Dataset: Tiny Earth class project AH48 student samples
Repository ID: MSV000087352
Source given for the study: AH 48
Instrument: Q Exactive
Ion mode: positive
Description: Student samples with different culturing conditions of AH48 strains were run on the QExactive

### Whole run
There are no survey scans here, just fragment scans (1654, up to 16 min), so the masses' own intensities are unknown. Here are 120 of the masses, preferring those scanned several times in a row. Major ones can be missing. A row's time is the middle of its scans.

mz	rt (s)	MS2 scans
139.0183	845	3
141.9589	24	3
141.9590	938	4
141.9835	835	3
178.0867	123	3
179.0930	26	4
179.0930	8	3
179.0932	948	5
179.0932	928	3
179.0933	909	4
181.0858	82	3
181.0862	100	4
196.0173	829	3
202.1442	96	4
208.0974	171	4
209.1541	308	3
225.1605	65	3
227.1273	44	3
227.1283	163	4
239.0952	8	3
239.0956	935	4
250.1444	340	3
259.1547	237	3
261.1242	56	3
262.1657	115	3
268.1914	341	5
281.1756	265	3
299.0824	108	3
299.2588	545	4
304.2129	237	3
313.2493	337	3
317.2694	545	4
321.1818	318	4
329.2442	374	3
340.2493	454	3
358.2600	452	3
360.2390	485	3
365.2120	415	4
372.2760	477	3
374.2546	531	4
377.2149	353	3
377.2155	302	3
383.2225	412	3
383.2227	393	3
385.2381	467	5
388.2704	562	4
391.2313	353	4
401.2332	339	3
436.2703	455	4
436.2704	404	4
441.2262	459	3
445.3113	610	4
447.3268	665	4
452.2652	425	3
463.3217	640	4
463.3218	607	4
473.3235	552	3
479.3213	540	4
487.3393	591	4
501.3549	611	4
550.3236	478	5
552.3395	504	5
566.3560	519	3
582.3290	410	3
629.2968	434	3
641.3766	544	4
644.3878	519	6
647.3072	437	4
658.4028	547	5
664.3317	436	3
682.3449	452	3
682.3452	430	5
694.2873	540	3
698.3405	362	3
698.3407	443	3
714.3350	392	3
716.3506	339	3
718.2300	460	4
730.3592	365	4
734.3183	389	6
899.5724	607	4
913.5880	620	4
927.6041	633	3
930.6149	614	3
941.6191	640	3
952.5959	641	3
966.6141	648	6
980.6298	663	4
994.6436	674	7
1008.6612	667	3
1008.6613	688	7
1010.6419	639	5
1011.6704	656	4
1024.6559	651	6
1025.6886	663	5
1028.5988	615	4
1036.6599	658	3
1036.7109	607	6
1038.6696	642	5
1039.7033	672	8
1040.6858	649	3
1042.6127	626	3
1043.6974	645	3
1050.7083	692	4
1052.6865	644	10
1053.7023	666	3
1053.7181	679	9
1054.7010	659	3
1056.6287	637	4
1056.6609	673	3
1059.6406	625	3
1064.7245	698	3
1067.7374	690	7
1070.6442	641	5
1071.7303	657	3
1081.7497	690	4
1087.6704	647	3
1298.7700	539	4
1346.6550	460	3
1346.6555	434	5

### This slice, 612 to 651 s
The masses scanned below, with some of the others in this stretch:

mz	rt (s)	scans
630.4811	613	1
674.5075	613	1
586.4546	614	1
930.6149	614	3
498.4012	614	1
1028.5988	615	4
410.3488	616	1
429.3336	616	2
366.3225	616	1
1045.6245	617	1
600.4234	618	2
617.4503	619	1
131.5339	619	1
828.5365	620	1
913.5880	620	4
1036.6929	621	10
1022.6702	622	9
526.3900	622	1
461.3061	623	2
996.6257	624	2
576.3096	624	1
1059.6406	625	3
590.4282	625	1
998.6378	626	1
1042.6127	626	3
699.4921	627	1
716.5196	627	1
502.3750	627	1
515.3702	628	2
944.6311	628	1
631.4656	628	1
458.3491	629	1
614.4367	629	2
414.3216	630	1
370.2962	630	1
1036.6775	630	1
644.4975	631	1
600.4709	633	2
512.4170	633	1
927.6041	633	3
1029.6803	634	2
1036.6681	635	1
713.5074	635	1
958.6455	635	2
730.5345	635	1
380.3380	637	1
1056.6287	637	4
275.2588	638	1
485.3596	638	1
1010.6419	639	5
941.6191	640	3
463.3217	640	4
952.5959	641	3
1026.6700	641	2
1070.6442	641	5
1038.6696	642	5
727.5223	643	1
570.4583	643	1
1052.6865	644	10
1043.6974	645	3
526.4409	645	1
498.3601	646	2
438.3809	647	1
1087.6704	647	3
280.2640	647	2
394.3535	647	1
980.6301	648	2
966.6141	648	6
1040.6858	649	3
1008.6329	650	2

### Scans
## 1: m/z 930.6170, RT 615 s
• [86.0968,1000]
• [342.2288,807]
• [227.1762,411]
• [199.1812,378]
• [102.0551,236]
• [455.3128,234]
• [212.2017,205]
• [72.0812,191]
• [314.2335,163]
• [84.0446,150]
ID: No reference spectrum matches. No confident formula. Fragments with one fitting formula: 102.0551 C4H8NO2+, 86.0968 C5H12N+, 84.0446 C4H6NO+, 72.0812 C4H10N+. Often a marker: 86.0968 (leucine or isoleucine immonium), 84.0446 (glutamate or glutamine fragment); isomers are possible.

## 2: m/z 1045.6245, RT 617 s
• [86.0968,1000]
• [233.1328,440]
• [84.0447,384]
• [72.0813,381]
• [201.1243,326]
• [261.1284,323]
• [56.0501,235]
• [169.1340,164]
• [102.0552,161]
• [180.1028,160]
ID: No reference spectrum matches. No confident formula. Fragments with one fitting formula: 169.1340 C9H17N2O+, 102.0552 C4H8NO2+, 86.0968 C5H12N+, 84.0447 C4H6NO+, 72.0813 C4H10N+, 56.0501 C3H6N+. Often a marker: 86.0968 (leucine or isoleucine immonium), 84.0447 (glutamate or glutamine fragment); isomers are possible.

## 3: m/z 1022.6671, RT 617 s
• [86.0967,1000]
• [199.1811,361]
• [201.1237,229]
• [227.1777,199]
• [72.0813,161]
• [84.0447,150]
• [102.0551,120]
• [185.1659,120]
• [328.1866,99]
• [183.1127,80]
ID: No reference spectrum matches. No confident formula. Fragments with one fitting formula: 102.0551 C4H8NO2+, 86.0967 C5H12N+, 84.0447 C4H6NO+, 72.0813 C4H10N+. Often a marker: 86.0967 (leucine or isoleucine immonium), 84.0447 (glutamate or glutamine fragment); isomers are possible.

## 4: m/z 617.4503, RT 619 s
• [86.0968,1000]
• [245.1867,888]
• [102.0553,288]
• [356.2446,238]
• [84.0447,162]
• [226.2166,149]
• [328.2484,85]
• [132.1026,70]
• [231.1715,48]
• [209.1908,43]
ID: Tentative composition C31H61N4O8+. This ion alone may not settle the call.
Peak formulas, by exact mass:
84.0447 C4H6NO+
86.0968 C5H12N+
102.0553 C4H8NO2+
132.1026 C6H14NO2+
209.1908 C14H25O+
226.2166 C14H28NO+
231.1715 C11H23N2O3+
245.1867 C12H25N2O3+
328.2484 C18H34NO4+
356.2446 C19H34NO5+

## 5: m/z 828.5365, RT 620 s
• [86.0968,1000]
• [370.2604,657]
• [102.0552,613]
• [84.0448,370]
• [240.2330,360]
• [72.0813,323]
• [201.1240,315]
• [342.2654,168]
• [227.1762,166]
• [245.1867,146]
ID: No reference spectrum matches. No confident formula. Fragments with one fitting formula: 102.0552 C4H8NO2+, 86.0968 C5H12N+, 84.0448 C4H6NO+, 72.0813 C4H10N+. Often a marker: 86.0968 (leucine or isoleucine immonium), 84.0448 (glutamate or glutamine fragment); isomers are possible.

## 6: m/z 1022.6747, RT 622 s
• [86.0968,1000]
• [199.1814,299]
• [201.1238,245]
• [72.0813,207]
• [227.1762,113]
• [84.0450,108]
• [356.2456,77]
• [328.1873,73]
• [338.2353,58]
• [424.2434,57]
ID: Ion C52H92N7O13+, likely [M+H]+ of C52H91N7O13; structure open. Likely class: Peptidomimetics.
Peak formulas, by exact mass:
72.0813 C4H10N+
84.0450 C4H6NO+
86.0968 C5H12N+
199.1814 C11H23N2O+
201.1238 C9H17N2O3+
227.1762 C12H23N2O2+
328.1873 C15H26N3O5+
338.2353 C20H28N5+

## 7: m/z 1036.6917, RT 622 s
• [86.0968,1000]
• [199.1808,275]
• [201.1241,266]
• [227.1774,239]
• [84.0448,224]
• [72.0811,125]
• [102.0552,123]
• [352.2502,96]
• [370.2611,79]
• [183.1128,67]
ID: Ion C53H94N7O13+, likely [M+H]+ of C53H93N7O13; structure open.
Peak formulas, by exact mass:
72.0811 C4H10N+
84.0448 C4H6NO+
86.0968 C5H12N+
102.0552 C4H8NO2+
183.1128 C9H15N2O2+
199.1808 C11H23N2O+
201.1241 C9H17N2O3+

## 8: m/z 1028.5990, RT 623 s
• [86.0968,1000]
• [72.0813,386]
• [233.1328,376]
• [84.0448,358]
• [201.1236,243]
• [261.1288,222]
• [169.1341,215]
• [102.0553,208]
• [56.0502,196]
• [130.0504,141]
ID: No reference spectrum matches. No confident formula. Fragments with one fitting formula: 169.1341 C9H17N2O+, 130.0504 C5H8NO3+, 102.0553 C4H8NO2+, 86.0968 C5H12N+, 84.0448 C4H6NO+, 72.0813 C4H10N+, 56.0502 C3H6N+. Often a marker: 86.0968 (leucine or isoleucine immonium), 84.0448 (glutamate or glutamine fragment); isomers are possible.

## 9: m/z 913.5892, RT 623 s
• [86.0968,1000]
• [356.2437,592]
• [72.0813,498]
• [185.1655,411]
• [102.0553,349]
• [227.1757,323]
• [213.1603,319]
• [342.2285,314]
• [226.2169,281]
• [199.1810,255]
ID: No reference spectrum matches. No confident formula. Fragments with one fitting formula: 102.0553 C4H8NO2+, 86.0968 C5H12N+, 72.0813 C4H10N+. Often a marker: 86.0968 (leucine or isoleucine immonium); isomers are possible.

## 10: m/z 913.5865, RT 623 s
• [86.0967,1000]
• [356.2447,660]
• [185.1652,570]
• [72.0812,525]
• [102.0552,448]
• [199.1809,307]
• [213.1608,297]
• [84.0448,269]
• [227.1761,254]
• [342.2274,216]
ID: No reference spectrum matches. No confident formula. Fragments with one fitting formula: 102.0552 C4H8NO2+, 86.0967 C5H12N+, 84.0448 C4H6NO+, 72.0812 C4H10N+. Often a marker: 86.0967 (leucine or isoleucine immonium), 84.0448 (glutamate or glutamine fragment); isomers are possible.

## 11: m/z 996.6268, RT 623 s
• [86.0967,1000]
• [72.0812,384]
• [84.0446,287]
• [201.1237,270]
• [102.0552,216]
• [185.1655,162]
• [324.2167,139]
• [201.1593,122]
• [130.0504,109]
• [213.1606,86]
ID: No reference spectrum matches. No confident formula. Fragments with one fitting formula: 130.0504 C5H8NO3+, 102.0552 C4H8NO2+, 86.0967 C5H12N+, 84.0446 C4H6NO+, 72.0812 C4H10N+. Often a marker: 86.0967 (leucine or isoleucine immonium), 84.0446 (glutamate or glutamine fragment); isomers are possible.

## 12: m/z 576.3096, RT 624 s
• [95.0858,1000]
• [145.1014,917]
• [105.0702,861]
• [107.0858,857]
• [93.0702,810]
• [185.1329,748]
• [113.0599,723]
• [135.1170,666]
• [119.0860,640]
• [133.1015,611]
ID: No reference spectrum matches. Ranked ion formulas (unconfirmed): C31H47NO7P+, score 0.42. Fragments with one fitting formula: 145.1014 C11H13+, 135.1170 C10H15+, 133.1015 C10H13+, 119.0860 C9H11+, 113.0599 C6H9O2+, 107.0858 C8H11+, 105.0702 C8H9+, 95.0858 C7H11+, 93.0702 C7H9+.

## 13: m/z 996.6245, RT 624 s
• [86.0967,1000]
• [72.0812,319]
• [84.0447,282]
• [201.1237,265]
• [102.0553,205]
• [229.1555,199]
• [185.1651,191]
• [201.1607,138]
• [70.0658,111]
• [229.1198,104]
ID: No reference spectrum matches. No confident formula. Fragments with one fitting formula: 102.0553 C4H8NO2+, 86.0967 C5H12N+, 84.0447 C4H6NO+, 72.0812 C4H10N+, 70.0658 C4H8N+. Often a marker: 86.0967 (leucine or isoleucine immonium), 84.0447 (glutamate or glutamine fragment); isomers are possible.

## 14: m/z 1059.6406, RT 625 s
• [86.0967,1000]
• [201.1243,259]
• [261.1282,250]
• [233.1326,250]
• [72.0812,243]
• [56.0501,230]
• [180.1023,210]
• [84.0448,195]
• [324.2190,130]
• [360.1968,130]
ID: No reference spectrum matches. No confident formula. Fragments with one fitting formula: 86.0967 C5H12N+, 84.0448 C4H6NO+, 72.0812 C4H10N+, 56.0501 C3H6N+. Often a marker: 86.0967 (leucine or isoleucine immonium), 84.0448 (glutamate or glutamine fragment); isomers are possible.

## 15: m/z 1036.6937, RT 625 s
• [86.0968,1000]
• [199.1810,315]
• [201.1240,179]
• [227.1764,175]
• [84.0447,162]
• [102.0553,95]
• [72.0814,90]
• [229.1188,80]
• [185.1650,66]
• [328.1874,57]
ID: Ion C53H94N7O13+, likely [M+H]+ of C53H93N7O13; structure open. Likely class: Peptidomimetics.
Peak formulas, by exact mass:
72.0814 C4H10N+
84.0447 C4H6NO+
86.0968 C5H12N+
102.0553 C4H8NO2+
185.1650 C10H21N2O+
199.1810 C11H23N2O+
201.1240 C9H17N2O3+
227.1764 C12H23N2O2+
229.1188 C10H17N2O4+
328.1874 C15H26N3O5+

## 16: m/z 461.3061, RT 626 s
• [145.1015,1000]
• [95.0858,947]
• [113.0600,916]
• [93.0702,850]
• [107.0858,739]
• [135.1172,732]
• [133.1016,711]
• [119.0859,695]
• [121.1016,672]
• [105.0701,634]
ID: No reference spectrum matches. Ranked ion formulas (unconfirmed): C31H41O3+, score 0.83. Top candidate: [M+H]+ of C31H40O3. Assuming C31H41O3+: assigned ions: 145.1015 C11H13+, 135.1172 C10H15+, 133.1016 C10H13+, 121.1016 C9H13+, 119.0859 C9H11+, 113.0600 C6H9O2+, 107.0858 C8H11+, 105.0701 C8H9+, 95.0858 C7H11+, 93.0702 C7H9+.

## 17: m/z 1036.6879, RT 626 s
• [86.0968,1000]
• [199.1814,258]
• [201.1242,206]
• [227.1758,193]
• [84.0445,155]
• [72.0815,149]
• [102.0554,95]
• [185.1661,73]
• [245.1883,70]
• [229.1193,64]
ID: Ion C53H94N7O13+, likely [M+H]+ of C53H93N7O13; structure open.
Peak formulas, by exact mass:
72.0815 C4H10N+
84.0445 C4H6NO+
86.0968 C5H12N+
102.0554 C4H8NO2+
185.1661 C10H21N2O+
199.1814 C11H23N2O+
201.1242 C9H17N2O3+
227.1758 C12H23N2O2+

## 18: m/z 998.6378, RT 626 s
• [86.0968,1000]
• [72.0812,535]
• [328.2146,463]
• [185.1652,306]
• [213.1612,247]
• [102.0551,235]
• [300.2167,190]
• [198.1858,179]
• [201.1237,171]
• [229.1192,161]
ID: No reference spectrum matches. No confident formula. Fragments with one fitting formula: 102.0551 C4H8NO2+, 86.0968 C5H12N+, 72.0812 C4H10N+. Often a marker: 86.0968 (leucine or isoleucine immonium); isomers are possible.

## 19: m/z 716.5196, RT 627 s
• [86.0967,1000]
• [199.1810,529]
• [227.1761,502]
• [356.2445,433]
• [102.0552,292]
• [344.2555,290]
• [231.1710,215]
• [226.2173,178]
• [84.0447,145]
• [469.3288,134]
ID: Tentative composition C36H70N5O9+. This ion alone may not settle the call.
Peak formulas, by exact mass:
84.0447 C4H6NO+
86.0967 C5H12N+
102.0552 C4H8NO2+
199.1810 C11H23N2O+
226.2173 C14H28NO+
227.1761 C12H23N2O2+
231.1710 C11H23N2O3+
344.2555 C17H34N3O4+
469.3288 C25H45N2O6+

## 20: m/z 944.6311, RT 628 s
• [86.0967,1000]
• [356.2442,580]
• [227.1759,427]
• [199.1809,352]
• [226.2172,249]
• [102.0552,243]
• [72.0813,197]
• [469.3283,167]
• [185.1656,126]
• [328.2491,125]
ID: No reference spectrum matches. No confident formula. Fragments with one fitting formula: 102.0552 C4H8NO2+, 86.0967 C5H12N+, 72.0813 C4H10N+. Often a marker: 86.0967 (leucine or isoleucine immonium); isomers are possible.

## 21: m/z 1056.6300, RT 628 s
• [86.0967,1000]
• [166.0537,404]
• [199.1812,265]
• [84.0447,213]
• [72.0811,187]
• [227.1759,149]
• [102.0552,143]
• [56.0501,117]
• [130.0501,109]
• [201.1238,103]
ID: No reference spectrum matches. No confident formula. Fragments with one fitting formula: 130.0501 C5H8NO3+, 102.0552 C4H8NO2+, 86.0967 C5H12N+, 84.0447 C4H6NO+, 72.0811 C4H10N+, 56.0501 C3H6N+. Often a marker: 86.0967 (leucine or isoleucine immonium), 84.0447 (glutamate or glutamine fragment); isomers are possible.

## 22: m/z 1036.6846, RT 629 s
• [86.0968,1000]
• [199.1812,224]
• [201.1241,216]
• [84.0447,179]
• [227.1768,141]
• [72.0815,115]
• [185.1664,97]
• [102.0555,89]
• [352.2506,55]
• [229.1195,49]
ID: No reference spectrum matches. No confident formula. Fragments with one fitting formula: 102.0555 C4H8NO2+, 86.0968 C5H12N+, 84.0447 C4H6NO+, 72.0815 C4H10N+. Often a marker: 86.0968 (leucine or isoleucine immonium), 84.0447 (glutamate or glutamine fragment); isomers are possible.

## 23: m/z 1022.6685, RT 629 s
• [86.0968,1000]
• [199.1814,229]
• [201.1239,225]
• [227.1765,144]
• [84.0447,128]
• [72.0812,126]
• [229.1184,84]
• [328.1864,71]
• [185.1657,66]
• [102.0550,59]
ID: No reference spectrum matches. No confident formula. Fragments with one fitting formula: 102.0550 C4H8NO2+, 86.0968 C5H12N+, 84.0447 C4H6NO+, 72.0812 C4H10N+. Often a marker: 86.0968 (leucine or isoleucine immonium); isomers are possible.

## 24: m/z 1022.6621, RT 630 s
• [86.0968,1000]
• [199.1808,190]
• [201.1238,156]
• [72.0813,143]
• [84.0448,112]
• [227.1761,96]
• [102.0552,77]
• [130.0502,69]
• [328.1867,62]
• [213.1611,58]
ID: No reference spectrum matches. No confident formula. Fragments with one fitting formula: 130.0502 C5H8NO3+, 102.0552 C4H8NO2+, 86.0968 C5H12N+, 84.0448 C4H6NO+, 72.0813 C4H10N+. Often a marker: 86.0968 (leucine or isoleucine immonium); isomers are possible.

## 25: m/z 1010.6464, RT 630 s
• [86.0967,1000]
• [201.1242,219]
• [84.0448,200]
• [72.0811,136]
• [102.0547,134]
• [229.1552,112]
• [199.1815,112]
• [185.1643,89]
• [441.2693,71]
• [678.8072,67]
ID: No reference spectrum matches. No confident formula. Fragments with one fitting formula: 102.0547 C4H8NO2+, 86.0967 C5H12N+, 84.0448 C4H6NO+, 72.0811 C4H10N+. Often a marker: 86.0967 (leucine or isoleucine immonium), 84.0448 (glutamate or glutamine fragment); isomers are possible.

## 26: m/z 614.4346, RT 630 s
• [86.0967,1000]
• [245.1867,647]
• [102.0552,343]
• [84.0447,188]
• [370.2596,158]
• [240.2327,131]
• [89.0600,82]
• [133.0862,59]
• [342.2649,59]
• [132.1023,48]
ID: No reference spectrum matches. No confident formula. Fragments with one fitting formula: 133.0862 C6H13O3+, 102.0552 C4H8NO2+, 89.0600 C4H9O2+, 86.0967 C5H12N+, 84.0447 C4H6NO+. Often a marker: 86.0967 (leucine or isoleucine immonium), 84.0447 (glutamate or glutamine fragment); isomers are possible.

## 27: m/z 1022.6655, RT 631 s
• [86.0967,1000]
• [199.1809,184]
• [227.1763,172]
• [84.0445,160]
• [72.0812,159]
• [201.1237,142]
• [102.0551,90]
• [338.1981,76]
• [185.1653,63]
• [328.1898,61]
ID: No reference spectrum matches. No confident formula. Fragments with one fitting formula: 102.0551 C4H8NO2+, 86.0967 C5H12N+, 84.0445 C4H6NO+, 72.0812 C4H10N+. Often a marker: 86.0967 (leucine or isoleucine immonium), 84.0445 (glutamate or glutamine fragment); isomers are possible.

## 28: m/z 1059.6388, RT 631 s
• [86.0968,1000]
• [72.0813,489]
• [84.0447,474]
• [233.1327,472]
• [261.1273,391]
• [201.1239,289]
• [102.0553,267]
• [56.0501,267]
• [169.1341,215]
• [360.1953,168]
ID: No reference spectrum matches. No confident formula. Fragments with one fitting formula: 169.1341 C9H17N2O+, 102.0553 C4H8NO2+, 86.0968 C5H12N+, 84.0447 C4H6NO+, 72.0813 C4H10N+, 56.0501 C3H6N+. Often a marker: 86.0968 (leucine or isoleucine immonium), 84.0447 (glutamate or glutamine fragment); isomers are possible.

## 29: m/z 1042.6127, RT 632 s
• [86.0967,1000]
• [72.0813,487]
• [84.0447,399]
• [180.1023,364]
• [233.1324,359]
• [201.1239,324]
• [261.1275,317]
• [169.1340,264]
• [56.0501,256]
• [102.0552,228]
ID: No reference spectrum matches. No confident formula. Fragments with one fitting formula: 169.1340 C9H17N2O+, 102.0552 C4H8NO2+, 86.0967 C5H12N+, 84.0447 C4H6NO+, 72.0813 C4H10N+, 56.0501 C3H6N+. Often a marker: 86.0967 (leucine or isoleucine immonium), 84.0447 (glutamate or glutamine fragment); isomers are possible.

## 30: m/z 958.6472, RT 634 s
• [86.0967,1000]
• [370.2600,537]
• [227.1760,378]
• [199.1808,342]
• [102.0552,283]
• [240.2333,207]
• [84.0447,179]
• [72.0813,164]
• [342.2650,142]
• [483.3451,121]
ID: Tentative composition C47H88N7O13+. This ion alone may not settle the call.
Peak formulas, by exact mass:
72.0813 C4H10N+
84.0447 C4H6NO+
86.0967 C5H12N+
102.0552 C4H8NO2+
199.1808 C11H23N2O+
227.1760 C12H23N2O2+
240.2333 C15H30NO+

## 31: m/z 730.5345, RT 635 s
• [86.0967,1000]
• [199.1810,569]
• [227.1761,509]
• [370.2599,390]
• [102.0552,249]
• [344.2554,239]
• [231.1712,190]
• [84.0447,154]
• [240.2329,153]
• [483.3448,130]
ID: Tentative composition C37H72N5O9+.
Peak formulas, by exact mass:
84.0447 C4H6NO+
86.0967 C5H12N+
102.0552 C4H8NO2+
199.1810 C11H23N2O+
227.1761 C12H23N2O2+
231.1712 C11H23N2O3+
240.2329 C15H30NO+
344.2554 C17H34N3O4+
483.3448 C26H47N2O6+

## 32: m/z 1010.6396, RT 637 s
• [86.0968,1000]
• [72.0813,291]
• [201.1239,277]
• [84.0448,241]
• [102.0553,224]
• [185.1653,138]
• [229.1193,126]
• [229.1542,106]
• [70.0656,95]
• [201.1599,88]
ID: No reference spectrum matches. No confident formula. Fragments with one fitting formula: 102.0553 C4H8NO2+, 86.0968 C5H12N+, 84.0448 C4H6NO+, 72.0813 C4H10N+, 70.0656 C4H8N+. Often a marker: 86.0968 (leucine or isoleucine immonium), 84.0448 (glutamate or glutamine fragment); isomers are possible.

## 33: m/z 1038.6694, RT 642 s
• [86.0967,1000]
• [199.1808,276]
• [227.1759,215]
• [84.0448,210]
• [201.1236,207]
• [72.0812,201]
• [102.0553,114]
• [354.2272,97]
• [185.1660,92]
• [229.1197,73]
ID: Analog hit: Surfactin B | CC(C)CCCCCCCCC1CC(=O)NC(CCC(=O)O)C(=O)NC(CC(C)C)C(=O)NC(CC(C)C)C(=O)NC(C(C)C)C(=O)NC(CC(=O)O)C(=O)NC(CC(C)C)C(=O)NC(CC(C)C)C(=O)O1 | [M+H]+ | delta +15.9949 | +O. Likely C52H91N7O14, observed as [M+H]+. Treat the relationship as a lead only.
Peak formulas, by exact mass:
84.0448 C4H6NO+
86.0967 C5H12N+
102.0553 C4H8NO2+
185.1660 C10H21N2O+
199.1808 C11H23N2O+
201.1236 C9H17N2O3+
227.1759 C12H23N2O2+

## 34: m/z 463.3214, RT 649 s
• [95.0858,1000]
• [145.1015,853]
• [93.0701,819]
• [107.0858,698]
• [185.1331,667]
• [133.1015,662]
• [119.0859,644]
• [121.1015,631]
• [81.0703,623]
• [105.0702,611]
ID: Tentative composition C31H43O3+.
Peak formulas, by exact mass:
81.0703 C6H9+
93.0701 C7H9+
95.0858 C7H11+
105.0702 C8H9+
107.0858 C8H11+
119.0859 C9H11+
121.1015 C9H13+
133.1015 C10H13+
145.1015 C11H13+
185.1331 C14H17+

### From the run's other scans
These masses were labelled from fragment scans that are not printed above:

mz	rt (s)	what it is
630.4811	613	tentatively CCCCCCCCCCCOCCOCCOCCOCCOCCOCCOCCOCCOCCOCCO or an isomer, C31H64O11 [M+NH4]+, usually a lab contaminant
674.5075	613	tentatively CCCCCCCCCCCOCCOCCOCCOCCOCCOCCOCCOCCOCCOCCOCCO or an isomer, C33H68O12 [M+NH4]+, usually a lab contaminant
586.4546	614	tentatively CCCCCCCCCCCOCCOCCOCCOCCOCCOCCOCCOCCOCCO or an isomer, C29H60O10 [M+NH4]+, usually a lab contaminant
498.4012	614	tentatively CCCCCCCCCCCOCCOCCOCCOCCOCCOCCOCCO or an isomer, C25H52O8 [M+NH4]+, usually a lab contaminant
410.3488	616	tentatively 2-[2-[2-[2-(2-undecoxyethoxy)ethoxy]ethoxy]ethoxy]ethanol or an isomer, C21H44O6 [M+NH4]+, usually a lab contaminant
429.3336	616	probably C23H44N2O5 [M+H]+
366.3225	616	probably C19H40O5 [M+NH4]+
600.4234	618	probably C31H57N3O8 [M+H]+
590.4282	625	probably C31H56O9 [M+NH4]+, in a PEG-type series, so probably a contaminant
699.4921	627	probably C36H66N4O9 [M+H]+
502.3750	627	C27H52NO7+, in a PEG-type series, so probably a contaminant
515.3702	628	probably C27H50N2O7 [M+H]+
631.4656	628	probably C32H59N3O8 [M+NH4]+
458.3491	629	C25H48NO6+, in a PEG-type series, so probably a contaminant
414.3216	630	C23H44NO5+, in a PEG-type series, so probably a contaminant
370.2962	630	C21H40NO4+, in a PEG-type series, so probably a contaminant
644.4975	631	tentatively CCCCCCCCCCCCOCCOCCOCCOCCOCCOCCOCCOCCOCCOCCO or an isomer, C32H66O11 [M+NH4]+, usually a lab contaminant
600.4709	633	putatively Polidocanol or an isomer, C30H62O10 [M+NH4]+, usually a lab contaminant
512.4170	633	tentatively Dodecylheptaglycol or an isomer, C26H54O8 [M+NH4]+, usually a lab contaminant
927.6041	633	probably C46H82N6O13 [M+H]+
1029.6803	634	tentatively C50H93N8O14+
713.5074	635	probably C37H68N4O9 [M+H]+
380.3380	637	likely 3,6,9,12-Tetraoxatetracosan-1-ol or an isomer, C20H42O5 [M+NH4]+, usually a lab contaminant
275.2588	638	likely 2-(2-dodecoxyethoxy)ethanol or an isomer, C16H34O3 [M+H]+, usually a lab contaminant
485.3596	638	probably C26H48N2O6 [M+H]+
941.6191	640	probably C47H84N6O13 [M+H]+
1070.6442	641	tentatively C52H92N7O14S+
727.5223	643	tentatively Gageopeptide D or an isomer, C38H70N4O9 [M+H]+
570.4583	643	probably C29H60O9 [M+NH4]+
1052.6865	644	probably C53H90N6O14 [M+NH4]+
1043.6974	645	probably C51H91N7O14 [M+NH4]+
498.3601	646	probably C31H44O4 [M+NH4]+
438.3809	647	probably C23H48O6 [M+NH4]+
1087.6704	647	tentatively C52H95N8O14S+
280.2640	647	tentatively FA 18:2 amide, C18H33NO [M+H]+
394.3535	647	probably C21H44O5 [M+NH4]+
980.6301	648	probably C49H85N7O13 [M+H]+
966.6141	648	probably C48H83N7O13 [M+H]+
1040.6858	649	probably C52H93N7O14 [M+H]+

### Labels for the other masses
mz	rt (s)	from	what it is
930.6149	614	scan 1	unlabelled
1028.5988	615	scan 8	unlabelled
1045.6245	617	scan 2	unlabelled
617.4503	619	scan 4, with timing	probably [M+NH4]+ of the molecule that gives 600.4234 (C31H57N3O8)
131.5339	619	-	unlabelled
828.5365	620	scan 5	unlabelled
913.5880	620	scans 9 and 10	unlabelled
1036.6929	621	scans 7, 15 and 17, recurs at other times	probably C53H93N7O13 [M+H]+ (perhaps background, or a peak's tail)
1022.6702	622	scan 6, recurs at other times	probably C52H91N7O13 [M+H]+ (perhaps background, or a peak's tail)
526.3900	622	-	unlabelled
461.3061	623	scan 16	unlabelled
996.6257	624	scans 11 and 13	unlabelled
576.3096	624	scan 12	unlabelled
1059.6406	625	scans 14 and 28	unlabelled
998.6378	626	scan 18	unlabelled
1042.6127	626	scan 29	unlabelled
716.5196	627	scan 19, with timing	probably [M+NH4]+ of the molecule that gives 699.4921 (C36H66N4O9)
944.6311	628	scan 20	unlabelled
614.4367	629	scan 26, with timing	probably [M+H]+ of the molecule that gives 631.4656 (C32H59N3O8)
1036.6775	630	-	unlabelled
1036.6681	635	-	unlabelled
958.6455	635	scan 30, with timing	probably [M+NH4]+ of the molecule that gives 941.6191 (C47H84N6O13)
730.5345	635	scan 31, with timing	probably [M+NH4]+ of the molecule that gives 713.5074 (C37H68N4O9)
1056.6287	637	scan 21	unlabelled
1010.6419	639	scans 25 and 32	unlabelled
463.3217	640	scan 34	tentatively C31H43O3+
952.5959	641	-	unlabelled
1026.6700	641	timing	probably [M+H]+ of the molecule that gives 1043.6974 (C51H91N7O14)
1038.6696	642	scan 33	probably C52H91N7O14 [M+H]+
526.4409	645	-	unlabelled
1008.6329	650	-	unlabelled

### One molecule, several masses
- At 618 s, 2 masses probably come from one molecule, C31H57N3O8: 600.4234 [M+H]+ and 617.4503 [M+NH4]+.
- At 627 s, 2 masses probably come from one molecule, C36H66N4O9: 699.4921 [M+H]+ and 716.5196 [M+NH4]+.
- At 628 s, 2 masses probably come from one molecule, C32H59N3O8: 631.4656 [M+NH4]+ and 614.4367 [M+H]+.
- At 635 s, 2 masses probably come from one molecule, C37H68N4O9: 713.5074 [M+H]+ and 730.5345 [M+NH4]+.
- At 640 s, 2 masses probably come from one molecule, C47H84N6O13: 941.6191 [M+H]+ and 958.6455 [M+NH4]+.
- At 645 s, 2 masses probably come from one molecule, C51H91N7O14: 1043.6974 [M+NH4]+ and 1026.6700 [M+H]+.